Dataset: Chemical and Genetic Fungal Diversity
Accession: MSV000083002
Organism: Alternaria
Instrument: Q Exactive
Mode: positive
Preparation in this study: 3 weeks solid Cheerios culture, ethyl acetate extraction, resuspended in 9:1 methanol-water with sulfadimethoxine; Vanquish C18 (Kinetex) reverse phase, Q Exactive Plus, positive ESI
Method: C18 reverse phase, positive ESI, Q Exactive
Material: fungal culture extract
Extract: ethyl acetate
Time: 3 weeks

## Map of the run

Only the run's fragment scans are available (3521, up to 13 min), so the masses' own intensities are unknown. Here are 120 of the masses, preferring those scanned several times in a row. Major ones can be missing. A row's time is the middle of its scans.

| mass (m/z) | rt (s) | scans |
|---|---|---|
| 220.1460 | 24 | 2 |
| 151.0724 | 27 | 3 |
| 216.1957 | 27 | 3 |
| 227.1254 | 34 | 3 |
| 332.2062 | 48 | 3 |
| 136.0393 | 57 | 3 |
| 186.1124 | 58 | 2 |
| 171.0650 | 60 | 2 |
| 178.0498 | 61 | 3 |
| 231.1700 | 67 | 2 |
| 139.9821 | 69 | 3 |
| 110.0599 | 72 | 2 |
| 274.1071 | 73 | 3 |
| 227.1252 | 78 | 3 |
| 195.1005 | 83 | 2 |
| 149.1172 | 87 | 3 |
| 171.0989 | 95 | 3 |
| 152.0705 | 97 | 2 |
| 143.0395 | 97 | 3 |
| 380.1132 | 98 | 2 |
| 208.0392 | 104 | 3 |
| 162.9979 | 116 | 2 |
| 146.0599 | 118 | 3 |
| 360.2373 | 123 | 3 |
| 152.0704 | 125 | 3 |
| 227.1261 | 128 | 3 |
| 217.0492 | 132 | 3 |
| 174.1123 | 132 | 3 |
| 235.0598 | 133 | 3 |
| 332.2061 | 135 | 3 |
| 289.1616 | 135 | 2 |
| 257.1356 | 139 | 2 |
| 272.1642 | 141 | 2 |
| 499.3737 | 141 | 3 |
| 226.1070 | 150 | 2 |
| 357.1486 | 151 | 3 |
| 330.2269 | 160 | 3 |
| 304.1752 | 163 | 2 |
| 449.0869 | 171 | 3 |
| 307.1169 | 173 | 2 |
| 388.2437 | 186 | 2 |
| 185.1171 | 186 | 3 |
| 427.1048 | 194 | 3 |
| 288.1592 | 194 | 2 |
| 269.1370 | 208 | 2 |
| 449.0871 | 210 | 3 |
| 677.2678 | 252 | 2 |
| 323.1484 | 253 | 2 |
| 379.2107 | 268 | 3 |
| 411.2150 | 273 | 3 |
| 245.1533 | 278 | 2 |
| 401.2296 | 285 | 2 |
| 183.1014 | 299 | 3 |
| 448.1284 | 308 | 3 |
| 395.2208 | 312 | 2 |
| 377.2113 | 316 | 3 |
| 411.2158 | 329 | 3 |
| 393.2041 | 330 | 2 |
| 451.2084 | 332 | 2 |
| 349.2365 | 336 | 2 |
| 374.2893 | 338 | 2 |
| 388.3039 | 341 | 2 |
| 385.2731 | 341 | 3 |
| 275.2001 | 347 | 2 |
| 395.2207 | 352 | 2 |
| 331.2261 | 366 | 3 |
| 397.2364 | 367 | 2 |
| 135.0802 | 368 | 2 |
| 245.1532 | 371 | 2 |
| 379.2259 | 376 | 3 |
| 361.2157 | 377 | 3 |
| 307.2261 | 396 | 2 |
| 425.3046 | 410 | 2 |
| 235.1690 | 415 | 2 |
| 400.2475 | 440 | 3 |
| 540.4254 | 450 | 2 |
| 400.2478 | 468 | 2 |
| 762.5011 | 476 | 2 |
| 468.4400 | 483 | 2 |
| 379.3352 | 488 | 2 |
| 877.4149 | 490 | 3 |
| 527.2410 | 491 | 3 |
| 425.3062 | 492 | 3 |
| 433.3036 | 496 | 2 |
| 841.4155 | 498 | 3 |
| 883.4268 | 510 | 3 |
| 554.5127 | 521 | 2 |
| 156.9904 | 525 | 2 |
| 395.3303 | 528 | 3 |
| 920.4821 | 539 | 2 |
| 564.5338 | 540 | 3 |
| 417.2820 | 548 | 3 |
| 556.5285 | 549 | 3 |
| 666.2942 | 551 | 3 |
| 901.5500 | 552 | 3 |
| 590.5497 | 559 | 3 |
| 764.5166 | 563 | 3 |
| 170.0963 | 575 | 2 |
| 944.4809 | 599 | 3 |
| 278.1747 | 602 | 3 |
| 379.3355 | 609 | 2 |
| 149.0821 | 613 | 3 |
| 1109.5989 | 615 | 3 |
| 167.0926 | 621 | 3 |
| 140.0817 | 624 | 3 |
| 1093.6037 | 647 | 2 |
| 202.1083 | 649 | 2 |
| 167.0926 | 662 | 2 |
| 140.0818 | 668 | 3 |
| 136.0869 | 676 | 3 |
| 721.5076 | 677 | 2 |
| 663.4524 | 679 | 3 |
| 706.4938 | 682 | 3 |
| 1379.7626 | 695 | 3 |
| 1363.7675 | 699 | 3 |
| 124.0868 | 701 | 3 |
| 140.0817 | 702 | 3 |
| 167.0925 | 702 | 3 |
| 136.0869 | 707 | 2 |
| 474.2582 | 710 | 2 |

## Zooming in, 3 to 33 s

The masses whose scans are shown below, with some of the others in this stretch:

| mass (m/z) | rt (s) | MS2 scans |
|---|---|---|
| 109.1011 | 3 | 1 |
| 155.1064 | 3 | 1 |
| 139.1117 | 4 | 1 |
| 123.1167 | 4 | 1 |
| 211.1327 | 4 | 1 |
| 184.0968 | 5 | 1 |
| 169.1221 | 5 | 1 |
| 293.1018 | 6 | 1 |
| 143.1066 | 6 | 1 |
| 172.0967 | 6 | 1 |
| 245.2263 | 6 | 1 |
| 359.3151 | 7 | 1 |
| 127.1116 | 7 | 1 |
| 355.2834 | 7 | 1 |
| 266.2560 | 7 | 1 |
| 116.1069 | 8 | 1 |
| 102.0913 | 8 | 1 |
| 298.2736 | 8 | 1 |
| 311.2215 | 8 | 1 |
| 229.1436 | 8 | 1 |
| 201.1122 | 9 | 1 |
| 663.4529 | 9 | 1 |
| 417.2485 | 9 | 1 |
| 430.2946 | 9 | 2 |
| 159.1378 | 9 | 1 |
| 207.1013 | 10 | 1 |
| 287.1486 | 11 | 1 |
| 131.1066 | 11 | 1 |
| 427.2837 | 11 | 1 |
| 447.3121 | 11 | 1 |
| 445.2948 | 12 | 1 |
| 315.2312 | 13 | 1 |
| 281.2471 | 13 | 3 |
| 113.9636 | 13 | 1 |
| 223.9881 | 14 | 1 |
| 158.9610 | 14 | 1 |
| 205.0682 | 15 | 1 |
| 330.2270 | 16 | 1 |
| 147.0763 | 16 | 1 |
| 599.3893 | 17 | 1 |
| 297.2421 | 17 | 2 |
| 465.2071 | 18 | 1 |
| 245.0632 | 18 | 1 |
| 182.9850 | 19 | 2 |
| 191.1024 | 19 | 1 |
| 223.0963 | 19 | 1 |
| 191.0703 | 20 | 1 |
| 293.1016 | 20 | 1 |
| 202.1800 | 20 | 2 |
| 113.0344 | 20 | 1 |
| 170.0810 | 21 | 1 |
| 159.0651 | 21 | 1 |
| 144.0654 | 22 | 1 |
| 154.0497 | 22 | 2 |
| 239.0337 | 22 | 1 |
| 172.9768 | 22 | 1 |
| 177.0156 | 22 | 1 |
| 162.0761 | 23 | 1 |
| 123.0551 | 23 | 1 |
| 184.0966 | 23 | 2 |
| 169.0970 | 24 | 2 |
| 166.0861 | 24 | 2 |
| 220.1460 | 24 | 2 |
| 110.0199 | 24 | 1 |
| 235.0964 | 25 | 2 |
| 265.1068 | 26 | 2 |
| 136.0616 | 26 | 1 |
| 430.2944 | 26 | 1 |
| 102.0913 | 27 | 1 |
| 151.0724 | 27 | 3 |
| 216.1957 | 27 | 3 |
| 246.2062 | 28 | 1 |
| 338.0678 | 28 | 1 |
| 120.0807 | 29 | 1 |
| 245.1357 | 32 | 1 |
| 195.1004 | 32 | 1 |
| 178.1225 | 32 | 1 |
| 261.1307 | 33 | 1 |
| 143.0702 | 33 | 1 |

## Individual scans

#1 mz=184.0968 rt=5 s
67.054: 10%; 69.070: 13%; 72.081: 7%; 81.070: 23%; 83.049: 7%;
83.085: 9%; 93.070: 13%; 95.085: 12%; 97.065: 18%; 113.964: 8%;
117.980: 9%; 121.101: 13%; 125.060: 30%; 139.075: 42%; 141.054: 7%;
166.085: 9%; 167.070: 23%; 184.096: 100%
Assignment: Composition C9H14NO3+; not identified further. Estimated probability 1.00.
Peak formulas, by exact mass:
  67.054 C5H7+
  69.070 C5H9+
  81.070 C6H9+
  83.049 C5H7O+
  83.085 C6H11+
  93.070 C7H9+ loss of C2H5NO3
  95.085 C7H11+ loss of C2H3NO3
  97.065 C6H9O+ loss of C3H5NO2
  125.060 C7H9O2+ loss of C2H5NO
  139.075 C8H11O2+ loss of CH3NO
  141.054 C7H9O3+ loss of C2H5N
  166.085 C9H12NO2+ loss of H2O
  167.070 C9H11O3+ loss of NH3
  184.096 C9H14NO3+ precursor

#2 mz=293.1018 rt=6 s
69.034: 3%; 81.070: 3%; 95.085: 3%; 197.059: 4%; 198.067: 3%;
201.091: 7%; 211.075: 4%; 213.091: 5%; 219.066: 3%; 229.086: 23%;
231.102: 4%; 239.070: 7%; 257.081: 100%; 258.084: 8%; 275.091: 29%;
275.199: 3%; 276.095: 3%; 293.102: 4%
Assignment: Level 3: C15H16O6 | [M+H]+ | Altenuene or isomer | C1=C2c3cc(OC)cc(O)c3C(=O)OC2(C)CC(O)C1O. Class: Organoheterocyclic compounds / Benzopyrans.
Peak formulas, by exact mass:
  69.034 C4H5O+
  197.059 C13H9O2+
  201.091 C13H13O2+ loss of C2H4O4
  211.075 C14H11O2+
  213.091 C14H13O2+ loss of CH4O4
  229.086 C14H13O3+ loss of CH2O2 + H2O
  231.102 C14H15O3+ loss of CH2O3
  239.070 C15H11O3+ loss of 3 H2O
  257.081 C15H13O4+ loss of 2 H2O
  275.091 C15H15O5+ loss of H2O
  293.102 C15H17O6+ precursor

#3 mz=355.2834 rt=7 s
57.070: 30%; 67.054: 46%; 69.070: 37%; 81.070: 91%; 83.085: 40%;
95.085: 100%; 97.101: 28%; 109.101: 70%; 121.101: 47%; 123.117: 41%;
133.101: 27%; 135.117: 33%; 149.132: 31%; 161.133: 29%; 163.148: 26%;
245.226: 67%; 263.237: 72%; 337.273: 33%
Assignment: Likely formula C21H38O4 ([M+H]+, ion C21H39O4+). Estimated probability 0.97.
Peak formulas, by exact mass:
  57.070 C4H9+
  67.054 C5H7+
  69.070 C5H9+
  81.070 C6H9+
  83.085 C6H11+
  95.085 C7H11+
  97.101 C7H13+
  109.101 C8H13+
  121.101 C9H13+
  123.117 C9H15+
  133.101 C10H13+
  135.117 C10H15+
  149.132 C11H17+
  161.133 C12H17+
  163.148 C12H19+
  245.226 C18H29+
  263.237 C18H31O+ loss of C3H8O3
  337.273 C21H37O3+ loss of H2O

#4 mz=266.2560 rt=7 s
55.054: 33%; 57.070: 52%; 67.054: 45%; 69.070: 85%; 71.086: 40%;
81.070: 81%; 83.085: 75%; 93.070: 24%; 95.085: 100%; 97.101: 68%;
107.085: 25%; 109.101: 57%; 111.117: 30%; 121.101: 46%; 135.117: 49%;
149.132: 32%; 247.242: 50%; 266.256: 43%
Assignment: By mass alone: 71.086 C5H11+, 57.070 C4H9+, 55.054 C4H7+. No confident formula. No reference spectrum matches.

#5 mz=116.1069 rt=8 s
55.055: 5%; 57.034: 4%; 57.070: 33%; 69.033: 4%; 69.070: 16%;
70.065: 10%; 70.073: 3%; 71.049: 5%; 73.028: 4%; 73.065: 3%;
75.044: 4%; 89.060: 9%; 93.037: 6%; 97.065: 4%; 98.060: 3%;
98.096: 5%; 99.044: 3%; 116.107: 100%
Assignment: Composition C6H14NO+; not identified further. Estimated probability 1.00.
Peak formulas, by exact mass:
  55.055 C4H7+ loss of C2H7NO
  57.034 C3H5O+ loss of C3H9N
  57.070 C4H9+ loss of C2H5NO
  69.070 C5H9+ loss of CH5NO
  70.065 C4H8N+ loss of C2H6O
  71.049 C4H7O+ loss of C2H7N
  73.065 C4H9O+ loss of C2H5N
  98.096 C6H12N+ loss of H2O
  116.107 C6H14NO+ precursor

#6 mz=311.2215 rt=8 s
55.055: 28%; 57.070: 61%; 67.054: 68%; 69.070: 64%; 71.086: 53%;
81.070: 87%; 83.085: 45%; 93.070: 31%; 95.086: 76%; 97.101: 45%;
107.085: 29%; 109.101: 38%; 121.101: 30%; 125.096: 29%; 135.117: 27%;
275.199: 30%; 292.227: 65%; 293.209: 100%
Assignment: Composition C18H31O4+; not identified further. Estimated probability 1.00.
Peak formulas, by exact mass:
  55.055 C4H7+
  57.070 C4H9+
  67.054 C5H7+
  69.070 C5H9+
  71.086 C5H11+
  81.070 C6H9+
  83.085 C6H11+
  93.070 C7H9+
  95.086 C7H11+
  97.101 C7H13+
  107.085 C8H11+
  109.101 C8H13+
  121.101 C9H13+
  125.096 C8H13O+
  135.117 C10H15+

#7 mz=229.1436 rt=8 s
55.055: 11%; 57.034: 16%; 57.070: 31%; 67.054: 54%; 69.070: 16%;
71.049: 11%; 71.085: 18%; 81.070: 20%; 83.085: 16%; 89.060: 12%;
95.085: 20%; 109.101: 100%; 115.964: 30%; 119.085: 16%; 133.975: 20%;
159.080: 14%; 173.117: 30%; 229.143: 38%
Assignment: Likely formula C12H20O4 ([M+H]+, ion C12H21O4+). Estimated probability 0.81.
Peak formulas, by exact mass:
  55.055 C4H7+
  57.034 C3H5O+
  57.070 C4H9+
  67.054 C5H7+
  69.070 C5H9+
  71.049 C4H7O+
  71.085 C5H11+
  81.070 C6H9+
  83.085 C6H11+
  89.060 C4H9O2+
  95.085 C7H11+
  109.101 C8H13+
  119.085 C9H11+
  159.080 C11H11O+
  173.117 C9H17O3+ loss of C3H4O
  229.143 C12H21O4+ precursor

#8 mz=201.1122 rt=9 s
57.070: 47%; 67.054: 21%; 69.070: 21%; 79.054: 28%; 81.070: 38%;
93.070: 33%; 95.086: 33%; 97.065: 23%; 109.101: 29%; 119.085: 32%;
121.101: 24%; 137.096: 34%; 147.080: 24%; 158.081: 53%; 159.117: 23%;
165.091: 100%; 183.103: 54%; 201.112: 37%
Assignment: Likely formula C10H16O4 ([M+H]+, ion C10H17O4+). Estimated probability 0.86.
Peak formulas, by exact mass:
  57.070 C4H9+
  67.054 C5H7+
  69.070 C5H9+
  79.054 C6H7+
  81.070 C6H9+
  93.070 C7H9+
  95.086 C7H11+
  97.065 C6H9O+
  109.101 C8H13+ loss of C2H4O4
  119.085 C9H11+
  121.101 C9H13+ loss of CH4O4
  137.096 C9H13O+ loss of CH2O2 + H2O
  147.080 C10H11O+ loss of 3 H2O
  165.091 C10H13O2+ loss of 2 H2O
  201.112 C10H17O4+ precursor

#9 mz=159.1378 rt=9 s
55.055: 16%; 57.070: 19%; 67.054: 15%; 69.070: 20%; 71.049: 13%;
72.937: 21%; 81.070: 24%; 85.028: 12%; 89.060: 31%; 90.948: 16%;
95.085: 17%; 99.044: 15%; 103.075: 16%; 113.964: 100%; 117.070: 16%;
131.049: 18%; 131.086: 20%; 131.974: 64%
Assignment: Likely formula C9H18O2 ([M+H]+, ion C9H19O2+).

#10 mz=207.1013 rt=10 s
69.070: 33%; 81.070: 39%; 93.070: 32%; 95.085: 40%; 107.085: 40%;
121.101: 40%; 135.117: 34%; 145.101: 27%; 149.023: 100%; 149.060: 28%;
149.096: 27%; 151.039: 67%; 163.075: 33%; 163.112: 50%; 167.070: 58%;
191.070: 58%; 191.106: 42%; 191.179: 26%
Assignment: Likely formula C12H14O3 ([M+H]+, ion C12H15O3+). Estimated probability 0.74.
Peak formulas, by exact mass:
  69.070 C5H9+
  81.070 C6H9+
  93.070 C7H9+
  95.085 C7H11+
  107.085 C8H11+
  121.101 C9H13+ loss of C3H2O3
  135.117 C10H15+ loss of C2O3
  145.101 C11H13+ loss of CH2O3
  149.023 C8H5O3+ loss of C4H10
  149.060 C9H9O2+ loss of C3H6O
  149.096 C10H13O+ loss of C2H2O2
  151.039 C8H7O3+ loss of C4H8
  163.075 C10H11O2+ loss of C2H4O
  163.112 C11H15O+ loss of CO2
  167.070 C9H11O3+ loss of C3H4
  191.070 C11H11O3+ loss of CH4

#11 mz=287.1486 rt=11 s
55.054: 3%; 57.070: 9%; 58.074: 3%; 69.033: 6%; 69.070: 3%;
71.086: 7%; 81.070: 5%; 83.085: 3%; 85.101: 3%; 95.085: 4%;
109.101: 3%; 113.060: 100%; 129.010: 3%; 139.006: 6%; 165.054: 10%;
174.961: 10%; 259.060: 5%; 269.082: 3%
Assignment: [M+H]+ of C14H22O6; best candidate, uncertain: C=C(C)C(=O)OCCOCCOCCOC(=O)C(=C)C. Estimated probability 0.56.
Peak formulas, by exact mass:
  57.070 C4H9+
  69.033 C4H5O+
  71.086 C5H11+
  81.070 C6H9+
  95.085 C7H11+
  113.060 C6H9O2+
Candidates for C14H22O6 [M+H]+, with the chance of each:
  C=C(C)C(=O)OCCOCCOCCOC(=O)C(=C)C, p=56%
  something else, p=44%

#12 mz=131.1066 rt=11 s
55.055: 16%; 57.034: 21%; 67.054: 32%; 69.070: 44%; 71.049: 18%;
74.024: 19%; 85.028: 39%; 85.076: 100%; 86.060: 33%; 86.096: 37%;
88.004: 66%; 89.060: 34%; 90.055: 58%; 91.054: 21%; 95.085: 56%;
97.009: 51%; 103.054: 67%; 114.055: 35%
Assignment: Mass differences fit 2 H2O to 95.085, C3H6 to 89.060. By mass alone: 89.060 C4H9O2+, 86.096 C5H12N+, 86.060 C4H8NO+, 85.076 C4H9N2+, 71.049 C4H7O+, 69.070 C5H9+, 57.034 C3H5O+, 55.055 C4H7+. Possible markers: 89.060 (polyethylene glycol unit), 86.096 (leucine or isoleucine immonium). No confident formula. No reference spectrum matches.

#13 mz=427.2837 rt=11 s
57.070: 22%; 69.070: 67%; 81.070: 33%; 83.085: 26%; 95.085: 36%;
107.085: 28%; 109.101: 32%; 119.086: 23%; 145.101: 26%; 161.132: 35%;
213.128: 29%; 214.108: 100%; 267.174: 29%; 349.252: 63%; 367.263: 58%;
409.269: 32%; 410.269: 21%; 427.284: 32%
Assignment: Composition C27H39O4+; not identified further. Estimated probability 1.00.
Peak formulas, by exact mass:
  57.070 C4H9+
  69.070 C5H9+
  81.070 C6H9+
  83.085 C6H11+
  95.085 C7H11+
  107.085 C8H11+
  109.101 C8H13+
  119.086 C9H11+
  145.101 C11H13+
  161.132 C12H17+
  213.128 C15H17O+
  267.174 C19H23O+
  349.252 C25H33O+ loss of C2H6O3
  367.263 C25H35O2+ loss of C2H4O2
  427.284 C27H39O4+ precursor

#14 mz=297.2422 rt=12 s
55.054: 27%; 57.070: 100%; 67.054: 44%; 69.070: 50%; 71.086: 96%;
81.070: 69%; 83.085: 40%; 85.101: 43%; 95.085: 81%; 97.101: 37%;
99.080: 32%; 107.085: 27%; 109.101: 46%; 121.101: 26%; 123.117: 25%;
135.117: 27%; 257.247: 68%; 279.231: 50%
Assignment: Composition C18H33O3+; not identified further. Estimated probability 1.00.
Peak formulas, by exact mass:
  55.054 C4H7+
  57.070 C4H9+
  67.054 C5H7+
  69.070 C5H9+
  71.086 C5H11+
  81.070 C6H9+
  83.085 C6H11+
  85.101 C6H13+
  95.085 C7H11+
  97.101 C7H13+
  99.080 C6H11O+
  107.085 C8H11+
  109.101 C8H13+
  121.101 C9H13+
  123.117 C9H15+
  135.117 C10H15+
  279.231 C18H31O2+ loss of H2O

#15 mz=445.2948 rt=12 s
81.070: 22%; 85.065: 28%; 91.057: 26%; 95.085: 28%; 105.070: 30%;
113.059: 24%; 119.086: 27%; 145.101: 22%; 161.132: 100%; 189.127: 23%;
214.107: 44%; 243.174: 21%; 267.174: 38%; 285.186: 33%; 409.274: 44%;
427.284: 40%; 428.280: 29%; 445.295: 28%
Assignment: Likely formula C27H40O5 ([M+H]+, ion C27H41O5+). Estimated probability 0.89.
Peak formulas, by exact mass:
  81.070 C6H9+
  85.065 C5H9O+
  95.085 C7H11+
  105.070 C8H9+
  113.059 C6H9O2+
  119.086 C9H11+
  145.101 C11H13+
  161.132 C12H17+
  189.127 C13H17O+
  243.174 C17H23O+
  267.174 C19H23O+
  409.274 C27H37O3+ loss of 2 H2O
  427.284 C27H39O4+ loss of H2O
  445.295 C27H41O5+ precursor

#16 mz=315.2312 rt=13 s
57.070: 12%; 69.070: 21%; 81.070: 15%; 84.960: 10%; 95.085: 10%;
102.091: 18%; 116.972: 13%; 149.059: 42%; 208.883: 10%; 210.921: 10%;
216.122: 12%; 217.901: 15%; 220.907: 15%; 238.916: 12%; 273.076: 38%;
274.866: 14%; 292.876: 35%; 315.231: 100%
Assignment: Composition C21H31O2+; not identified further.

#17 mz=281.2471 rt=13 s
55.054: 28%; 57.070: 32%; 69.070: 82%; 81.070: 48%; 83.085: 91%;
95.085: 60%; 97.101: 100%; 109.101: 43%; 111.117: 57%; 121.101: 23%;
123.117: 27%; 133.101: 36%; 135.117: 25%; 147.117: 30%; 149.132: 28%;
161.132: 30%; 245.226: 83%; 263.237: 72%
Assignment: Composition C18H33O2+; not identified further. Estimated probability 1.00. Likely class: Fatty Acyls.
Peak formulas, by exact mass:
  55.054 C4H7+
  57.070 C4H9+
  69.070 C5H9+
  81.070 C6H9+
  83.085 C6H11+
  95.085 C7H11+
  97.101 C7H13+
  109.101 C8H13+
  111.117 C8H15+
  121.101 C9H13+
  123.117 C9H15+
  133.101 C10H13+
  135.117 C10H15+
  147.117 C11H15+
  149.132 C11H17+
  245.226 C18H29+ loss of 2 H2O
  263.237 C18H31O+ loss of H2O

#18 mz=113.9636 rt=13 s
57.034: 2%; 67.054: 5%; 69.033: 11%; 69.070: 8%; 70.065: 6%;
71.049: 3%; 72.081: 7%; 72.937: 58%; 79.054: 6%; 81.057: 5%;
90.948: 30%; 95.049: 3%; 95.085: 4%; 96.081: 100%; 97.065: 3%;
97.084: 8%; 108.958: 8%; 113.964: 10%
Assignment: Probably not a sample metabolite as such: iron adduct ion, FeC2H4NO+. A better scan would help confirm this. Estimated probability 0.95.

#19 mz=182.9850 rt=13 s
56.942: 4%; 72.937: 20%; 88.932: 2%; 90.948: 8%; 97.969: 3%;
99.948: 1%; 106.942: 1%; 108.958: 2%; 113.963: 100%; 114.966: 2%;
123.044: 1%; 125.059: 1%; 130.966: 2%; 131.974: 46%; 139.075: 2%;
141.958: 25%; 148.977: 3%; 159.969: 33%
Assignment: Reads as inorganic or metal-containing ion. Estimated probability 0.80.

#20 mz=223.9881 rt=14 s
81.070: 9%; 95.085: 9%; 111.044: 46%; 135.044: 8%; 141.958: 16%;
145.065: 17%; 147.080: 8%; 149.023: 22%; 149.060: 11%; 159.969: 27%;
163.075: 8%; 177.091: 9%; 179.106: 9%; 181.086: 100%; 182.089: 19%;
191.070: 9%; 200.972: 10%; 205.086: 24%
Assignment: Probably not a sample metabolite as such: iron adduct ion, FeC7H8N2O3+. A better scan would help confirm this. Estimated probability 0.91.

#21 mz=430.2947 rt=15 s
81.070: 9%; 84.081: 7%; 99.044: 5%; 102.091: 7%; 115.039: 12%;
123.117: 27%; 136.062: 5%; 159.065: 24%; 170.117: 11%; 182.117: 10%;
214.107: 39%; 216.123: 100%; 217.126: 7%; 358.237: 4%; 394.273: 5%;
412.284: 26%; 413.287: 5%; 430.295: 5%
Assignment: Composition C26H40NO4+; not identified further. Estimated probability 1.00.
Peak formulas, by exact mass:
  81.070 C6H9+
  84.081 C5H10N+
  99.044 C5H7O2+
  102.091 C5H12NO+
  115.039 C5H7O3+
  123.117 C9H15+
  159.065 C7H11O4+
  170.117 C9H16NO2+
  182.117 C10H16NO2+
  214.107 C10H16NO4+
  216.123 C10H18NO4+
  358.237 C22H32NO3+ loss of C4H8O
  394.273 C26H36NO2+ loss of 2 H2O
  412.284 C26H38NO3+ loss of H2O
  430.295 C26H40NO4+ precursor

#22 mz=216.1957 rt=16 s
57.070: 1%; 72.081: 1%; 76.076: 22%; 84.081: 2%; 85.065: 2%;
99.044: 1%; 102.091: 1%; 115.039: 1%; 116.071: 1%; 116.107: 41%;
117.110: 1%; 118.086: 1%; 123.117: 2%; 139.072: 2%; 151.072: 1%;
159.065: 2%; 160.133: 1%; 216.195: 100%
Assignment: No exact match. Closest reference: 4-Hydroxy-1-(2-hydroxyethyl)-2,2,6,6-tetramethylpiperidine, CC1(C)CC(O)CC(C)(C)N1CCO ([M+H]+ 202.1802), shifted by +14.0157 (+CH2). 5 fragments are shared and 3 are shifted. Likely C12H25NO2, observed as [M+H]+. The formula is firmer than the structure.
Peak formulas, by exact mass:
  57.070 C4H9+
  72.081 C4H10N+
  76.076 C3H10NO+
  84.081 C5H10N+
  85.065 C5H9O+
  102.091 C5H12NO+
  116.107 C6H14NO+
  123.117 C9H15+
  216.195 C12H26NO2+ precursor

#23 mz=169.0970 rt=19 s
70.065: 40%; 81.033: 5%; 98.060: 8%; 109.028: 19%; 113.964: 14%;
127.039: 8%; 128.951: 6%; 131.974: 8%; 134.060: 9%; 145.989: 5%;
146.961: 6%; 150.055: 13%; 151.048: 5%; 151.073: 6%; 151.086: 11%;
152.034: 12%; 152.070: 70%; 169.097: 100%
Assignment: Composition C8H13N2O2+; not identified further. Estimated probability 0.99.
Peak formulas, by exact mass:
  70.065 C4H8N+ loss of C4H5NO2
  81.033 C5H5O+ loss of C3H8N2O
  98.060 C5H8NO+ loss of C3H5NO
  109.028 C6H5O2+ loss of C2H8N2
  134.060 C8H8NO+ loss of H2O + NH3
  151.086 C8H11N2O+ loss of H2O
  152.070 C8H10NO2+ loss of NH3
  169.097 C8H13N2O2+ precursor

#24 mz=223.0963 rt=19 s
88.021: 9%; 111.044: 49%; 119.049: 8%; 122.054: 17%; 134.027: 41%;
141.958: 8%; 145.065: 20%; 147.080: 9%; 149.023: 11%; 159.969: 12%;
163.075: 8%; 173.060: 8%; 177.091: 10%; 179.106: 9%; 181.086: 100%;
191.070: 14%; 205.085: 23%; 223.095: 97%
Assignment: Likely formula C12H14O4 ([M+H]+, ion C12H15O4+). Estimated probability 0.93.
Peak formulas, by exact mass:
  111.044 C6H7O2+
  119.049 C8H7O+
  145.065 C10H9O+ loss of C2H6O3
  147.080 C10H11O+ loss of C2H4O3
  149.023 C8H5O3+ loss of C4H10O
  163.075 C10H11O2+ loss of C2H4O2
  173.060 C11H9O2+
  177.091 C11H13O2+ loss of CH2O2
  179.106 C11H15O2+ loss of CO2
  181.086 C10H13O3+ loss of C2H2O
  191.070 C11H11O3+ loss of CH4O
  205.085 C12H13O3+ loss of H2O
  223.095 C12H15O4+ precursor

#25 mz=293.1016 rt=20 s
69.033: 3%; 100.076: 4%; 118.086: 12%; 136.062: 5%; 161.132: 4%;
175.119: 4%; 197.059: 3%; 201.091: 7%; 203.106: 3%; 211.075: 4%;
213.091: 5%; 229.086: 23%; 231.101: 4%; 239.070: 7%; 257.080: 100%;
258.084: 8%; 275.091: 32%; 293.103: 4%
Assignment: [M+H]+ of C15H16O6: Altenuene, COc1cc(O)c2c(c1)C1=CC(O)C(O)CC1(C)OC2=O. Estimated probability 0.91.
Peak formulas, by exact mass:
  161.132 C12H17+
  201.091 C13H13O2+ loss of C2H4O4
  213.091 C14H13O2+ loss of CH4O4
  229.086 C14H13O3+ loss of CH2O2 + H2O
  231.101 C14H15O3+ loss of CH2O3
  239.070 C15H11O3+ loss of 3 H2O
  257.080 C15H13O4+ loss of 2 H2O
  275.091 C15H15O5+ loss of H2O
  293.103 C15H17O6+ precursor
Candidates for C15H16O6 [M+H]+, with the chance of each:
  Altenuene, COc1cc(O)c2c(c1)C1=CC(O)C(O)CC1(C)OC2=O, p=91%
  something else, p=9%

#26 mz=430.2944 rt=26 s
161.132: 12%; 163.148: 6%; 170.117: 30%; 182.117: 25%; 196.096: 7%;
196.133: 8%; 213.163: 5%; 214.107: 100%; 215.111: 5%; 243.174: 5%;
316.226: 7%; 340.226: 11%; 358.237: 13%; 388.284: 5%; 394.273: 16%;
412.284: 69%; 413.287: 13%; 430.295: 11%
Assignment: Level 2: C26H39NO4 | [M+H]+ | CCC(C)c1c(O)c(C(=O)C2C3C(C)CC(C)CC3C=CC2C2(C)OC2C)c(O)n1C Isomers are not excluded.
Peak formulas, by exact mass:
  161.132 C12H17+
  163.148 C12H19+
  170.117 C9H16NO2+ (*c1c(O)c(C(C)CC)n(C)c1O)
  182.117 C10H16NO2+
  196.096 C10H14NO3+ (*C(=O)c1c(O)c(C(C)CC)n(C)c1O)
  196.133 C11H18NO2+
  213.163 C16H21+
  214.107 C10H16NO4+
  243.174 C17H23O+
  316.226 C20H30NO2+
  340.226 C22H30NO2+ loss of C4H10O2
  358.237 C22H32NO3+ (*C1C=CC2CC(C)CC(C)C2C1C(=O)c1c(O)c(C(C)CC)n(C)c1O)
  388.284 C24H38NO3+ loss of C2H2O
  394.273 C26H36NO2+ loss of 2 H2O
  412.284 C26H38NO3+ loss of H2O
  430.295 C26H40NO4+ precursor

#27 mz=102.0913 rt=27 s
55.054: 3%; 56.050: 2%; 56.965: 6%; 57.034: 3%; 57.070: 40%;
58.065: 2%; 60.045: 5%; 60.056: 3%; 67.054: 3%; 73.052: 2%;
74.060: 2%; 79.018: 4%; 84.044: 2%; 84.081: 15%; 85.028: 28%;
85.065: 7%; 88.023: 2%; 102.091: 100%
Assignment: Composition C5H12NO+; not identified further. Estimated probability 1.00.
Peak formulas, by exact mass:
  55.054 C4H7+ loss of CH5NO
  56.050 C3H6N+ loss of C2H6O
  57.034 C3H5O+ loss of C2H7N
  57.070 C4H9+ loss of CH3NO
  58.065 C3H8N+ loss of C2H4O
  60.045 C2H6NO+ loss of C3H6
  67.054 C5H7+ loss of H2O + NH3
  84.081 C5H10N+ loss of H2O
  85.065 C5H9O+ loss of NH3
  102.091 C5H12NO+ precursor

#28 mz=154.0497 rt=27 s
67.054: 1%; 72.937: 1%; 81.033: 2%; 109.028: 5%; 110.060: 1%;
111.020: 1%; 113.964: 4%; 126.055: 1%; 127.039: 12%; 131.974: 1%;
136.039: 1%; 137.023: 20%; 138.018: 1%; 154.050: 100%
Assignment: Composition C7H8NO3+; not identified further. Estimated probability 1.00.
Peak formulas, by exact mass:
  81.033 C5H5O+ loss of C2H3NO2
  109.028 C6H5O2+ loss of CH3NO
  126.055 C6H8NO2+ loss of CO
  127.039 C6H7O3+ loss of HCN
  137.023 C7H5O3+ loss of NH3
  154.050 C7H8NO3+ precursor

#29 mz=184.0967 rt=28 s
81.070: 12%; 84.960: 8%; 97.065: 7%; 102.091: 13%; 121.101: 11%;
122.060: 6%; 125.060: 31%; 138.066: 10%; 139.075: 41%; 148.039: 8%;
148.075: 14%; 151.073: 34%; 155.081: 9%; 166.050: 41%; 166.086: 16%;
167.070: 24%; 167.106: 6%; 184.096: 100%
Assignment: Composition C9H14NO3+; not identified further. Estimated probability 0.91.
Peak formulas, by exact mass:
  81.070 C6H9+
  97.065 C6H9O+ loss of C3H5NO2
  102.091 C5H12NO+ loss of C4H2O2
  122.060 C7H8NO+ loss of C2H6O2
  125.060 C7H9O2+ loss of C2H5NO
  139.075 C8H11O2+ loss of CH3NO
  148.075 C9H10NO+ loss of 2 H2O
  166.086 C9H12NO2+ loss of H2O
  167.070 C9H11O3+ loss of NH3
  184.096 C9H14NO3+ precursor

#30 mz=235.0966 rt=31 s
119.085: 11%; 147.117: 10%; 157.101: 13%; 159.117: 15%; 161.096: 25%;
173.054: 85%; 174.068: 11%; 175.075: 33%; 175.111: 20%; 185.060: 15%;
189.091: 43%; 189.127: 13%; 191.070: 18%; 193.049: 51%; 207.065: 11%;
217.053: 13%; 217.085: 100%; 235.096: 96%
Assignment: Composition C13H15O4+; not identified further. Estimated probability 1.00.
Peak formulas, by exact mass:
  119.085 C9H11+
  147.117 C11H15+ loss of C2O4
  157.101 C12H13+ loss of CH2O4
  161.096 C11H13O+ loss of C2H2O3
  174.068 C11H10O2+•
  175.075 C11H11O2+ loss of C2H4O2
  185.060 C12H9O2+
  189.091 C12H13O2+ loss of CH2O2
  191.070 C11H11O3+ loss of C2H4O
  193.049 C10H9O4+ loss of C3H6
  207.065 C11H11O4+ loss of C2H4
  217.085 C13H13O3+ loss of H2O
  235.096 C13H15O4+ precursor

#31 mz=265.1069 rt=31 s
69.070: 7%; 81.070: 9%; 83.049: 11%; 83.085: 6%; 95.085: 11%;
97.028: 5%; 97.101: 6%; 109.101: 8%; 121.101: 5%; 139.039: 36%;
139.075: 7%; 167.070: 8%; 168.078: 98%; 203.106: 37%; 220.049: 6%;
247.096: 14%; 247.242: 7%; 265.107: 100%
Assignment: Composition C14H17O5+; not identified further. Estimated probability 1.00.
Peak formulas, by exact mass:
  69.070 C5H9+
  81.070 C6H9+
  83.049 C5H7O+
  83.085 C6H11+
  95.085 C7H11+
  97.028 C5H5O2+
  97.101 C7H13+
  109.101 C8H13+
  121.101 C9H13+
  139.039 C7H7O3+
  139.075 C8H11O2+
  167.070 C9H11O3+ loss of C5H6O2
  168.078 C9H12O3+•
  203.106 C13H15O2+ loss of CH2O3
  247.096 C14H15O4+ loss of H2O
  265.107 C14H17O5+ precursor

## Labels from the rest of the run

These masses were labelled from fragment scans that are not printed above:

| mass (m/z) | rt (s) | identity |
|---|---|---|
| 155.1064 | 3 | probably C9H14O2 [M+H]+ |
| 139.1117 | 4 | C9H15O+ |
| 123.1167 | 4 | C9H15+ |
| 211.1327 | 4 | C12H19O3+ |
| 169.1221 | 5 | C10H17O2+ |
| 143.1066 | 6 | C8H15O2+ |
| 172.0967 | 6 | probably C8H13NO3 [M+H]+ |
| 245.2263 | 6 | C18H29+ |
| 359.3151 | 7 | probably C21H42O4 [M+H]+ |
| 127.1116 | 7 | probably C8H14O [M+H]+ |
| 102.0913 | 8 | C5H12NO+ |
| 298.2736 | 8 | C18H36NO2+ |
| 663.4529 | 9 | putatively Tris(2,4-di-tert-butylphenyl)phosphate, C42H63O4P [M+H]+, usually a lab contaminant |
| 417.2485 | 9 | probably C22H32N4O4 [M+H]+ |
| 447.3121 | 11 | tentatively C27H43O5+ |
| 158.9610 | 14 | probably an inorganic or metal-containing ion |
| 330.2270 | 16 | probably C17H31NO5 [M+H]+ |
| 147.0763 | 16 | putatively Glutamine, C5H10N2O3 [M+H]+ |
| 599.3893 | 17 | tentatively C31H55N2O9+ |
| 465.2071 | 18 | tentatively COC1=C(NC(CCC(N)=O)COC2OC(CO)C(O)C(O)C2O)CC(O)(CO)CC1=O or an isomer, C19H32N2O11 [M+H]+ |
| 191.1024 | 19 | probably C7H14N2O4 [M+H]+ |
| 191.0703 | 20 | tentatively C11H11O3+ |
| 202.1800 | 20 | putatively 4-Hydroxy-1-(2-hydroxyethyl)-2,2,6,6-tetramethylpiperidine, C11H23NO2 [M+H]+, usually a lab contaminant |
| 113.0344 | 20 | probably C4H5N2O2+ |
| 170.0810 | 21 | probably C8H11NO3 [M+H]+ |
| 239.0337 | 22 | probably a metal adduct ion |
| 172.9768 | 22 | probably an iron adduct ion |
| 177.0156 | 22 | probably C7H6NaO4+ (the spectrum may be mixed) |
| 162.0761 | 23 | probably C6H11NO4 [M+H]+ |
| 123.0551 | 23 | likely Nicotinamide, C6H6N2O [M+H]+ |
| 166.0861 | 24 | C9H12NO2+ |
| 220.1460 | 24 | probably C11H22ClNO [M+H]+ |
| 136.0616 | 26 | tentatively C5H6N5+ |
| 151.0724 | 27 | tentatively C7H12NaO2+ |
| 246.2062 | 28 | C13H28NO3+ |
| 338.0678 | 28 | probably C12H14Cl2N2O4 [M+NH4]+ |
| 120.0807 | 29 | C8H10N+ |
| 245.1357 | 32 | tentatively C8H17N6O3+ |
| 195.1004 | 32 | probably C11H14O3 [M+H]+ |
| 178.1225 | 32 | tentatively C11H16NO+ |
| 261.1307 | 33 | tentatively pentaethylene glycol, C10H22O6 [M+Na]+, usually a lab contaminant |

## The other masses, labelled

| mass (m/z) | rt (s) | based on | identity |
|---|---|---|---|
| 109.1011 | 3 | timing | probably [M+H-H2O]+ of the molecule that gives 127.1116 (C8H14O) |
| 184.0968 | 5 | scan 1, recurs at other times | C9H14NO3+ (perhaps background, or a peak's tail) |
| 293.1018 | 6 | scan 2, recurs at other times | tentatively Altenuene or an isomer, C15H16O6 [M+H]+ (perhaps background, or a peak's tail) |
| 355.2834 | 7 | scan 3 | probably C21H38O4 [M+H]+ |
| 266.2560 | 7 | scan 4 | not assigned |
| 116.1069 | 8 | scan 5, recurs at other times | C6H14NO+ (perhaps background, or a peak's tail) |
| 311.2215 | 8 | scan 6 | C18H31O4+ |
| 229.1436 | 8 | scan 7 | probably C12H20O4 [M+H]+ |
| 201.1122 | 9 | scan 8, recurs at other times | probably C10H16O4 [M+H]+ (perhaps background, or a peak's tail) |
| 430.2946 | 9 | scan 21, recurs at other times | C26H40NO4+ (perhaps background, or a peak's tail) |
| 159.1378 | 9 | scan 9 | probably C9H18O2 [M+H]+ |
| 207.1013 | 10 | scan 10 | probably C12H14O3 [M+H]+ |
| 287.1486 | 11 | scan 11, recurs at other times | tentatively C=C(C)C(=O)OCCOCCOCCOC(=O)C(=C)C, C14H22O6 [M+H]+, usually a lab contaminant (perhaps background, or a peak's tail) |
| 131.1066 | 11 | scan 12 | not assigned |
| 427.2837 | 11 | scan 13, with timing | probably [M+H-H2O]+ of the molecule that gives 445.2948 (C27H40O5) |
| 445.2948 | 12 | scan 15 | probably C27H40O5 [M+H]+ |
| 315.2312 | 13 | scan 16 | probably C21H31O2+ |
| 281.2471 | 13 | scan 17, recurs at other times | C18H33O2+ (perhaps background, or a peak's tail) |
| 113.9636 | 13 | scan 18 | probably an iron adduct ion |
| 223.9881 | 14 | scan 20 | probably an iron adduct ion |
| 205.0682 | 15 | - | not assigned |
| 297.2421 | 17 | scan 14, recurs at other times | C18H33O3+ (perhaps background, or a peak's tail) |
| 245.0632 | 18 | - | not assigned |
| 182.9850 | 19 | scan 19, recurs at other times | probably an inorganic or metal-containing ion (perhaps background, or a peak's tail) |
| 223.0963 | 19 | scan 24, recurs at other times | probably C12H14O4 [M+H]+ (perhaps background, or a peak's tail) |
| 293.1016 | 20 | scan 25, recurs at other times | Altenuene, C15H16O6 [M+H]+ (perhaps background, or a peak's tail) |
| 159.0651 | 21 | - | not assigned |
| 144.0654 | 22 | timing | probably [M+H-H2O]+ of the molecule that gives 162.0761 (C6H11NO4) |
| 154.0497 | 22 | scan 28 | C7H8NO3+ |
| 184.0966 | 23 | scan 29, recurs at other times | C9H14NO3+ (perhaps background, or a peak's tail) |
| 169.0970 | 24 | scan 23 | C8H13N2O2+ |
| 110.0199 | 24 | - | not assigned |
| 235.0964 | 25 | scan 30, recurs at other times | C13H15O4+ (perhaps background, or a peak's tail) |
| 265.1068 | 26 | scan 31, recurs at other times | C14H17O5+ (perhaps background, or a peak's tail) |
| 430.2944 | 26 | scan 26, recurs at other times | putatively CCC(C)c1c(O)c(C(=O)C2C3C(C)CC(C)CC3C=CC2C2(C)OC2C)c(O)n1C, C26H39NO4 [M+H]+ (perhaps background, or a peak's tail) |
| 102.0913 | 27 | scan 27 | C5H12NO+ |
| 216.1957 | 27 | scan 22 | probably C12H25NO2 [M+H]+ |
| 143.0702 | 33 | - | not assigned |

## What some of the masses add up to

- At 7 s, 2 masses probably come from one molecule, C8H14O: 127.1116 [M+H]+ and 109.1011 [M+H-H2O]+.
- At 12 s, 2 masses probably come from one molecule, C27H40O5: 445.2948 [M+H]+ and 427.2837 [M+H-H2O]+.
- At 23 s, 2 masses probably come from one molecule, C6H11NO4: 162.0761 [M+H]+ and 144.0654 [M+H-H2O]+.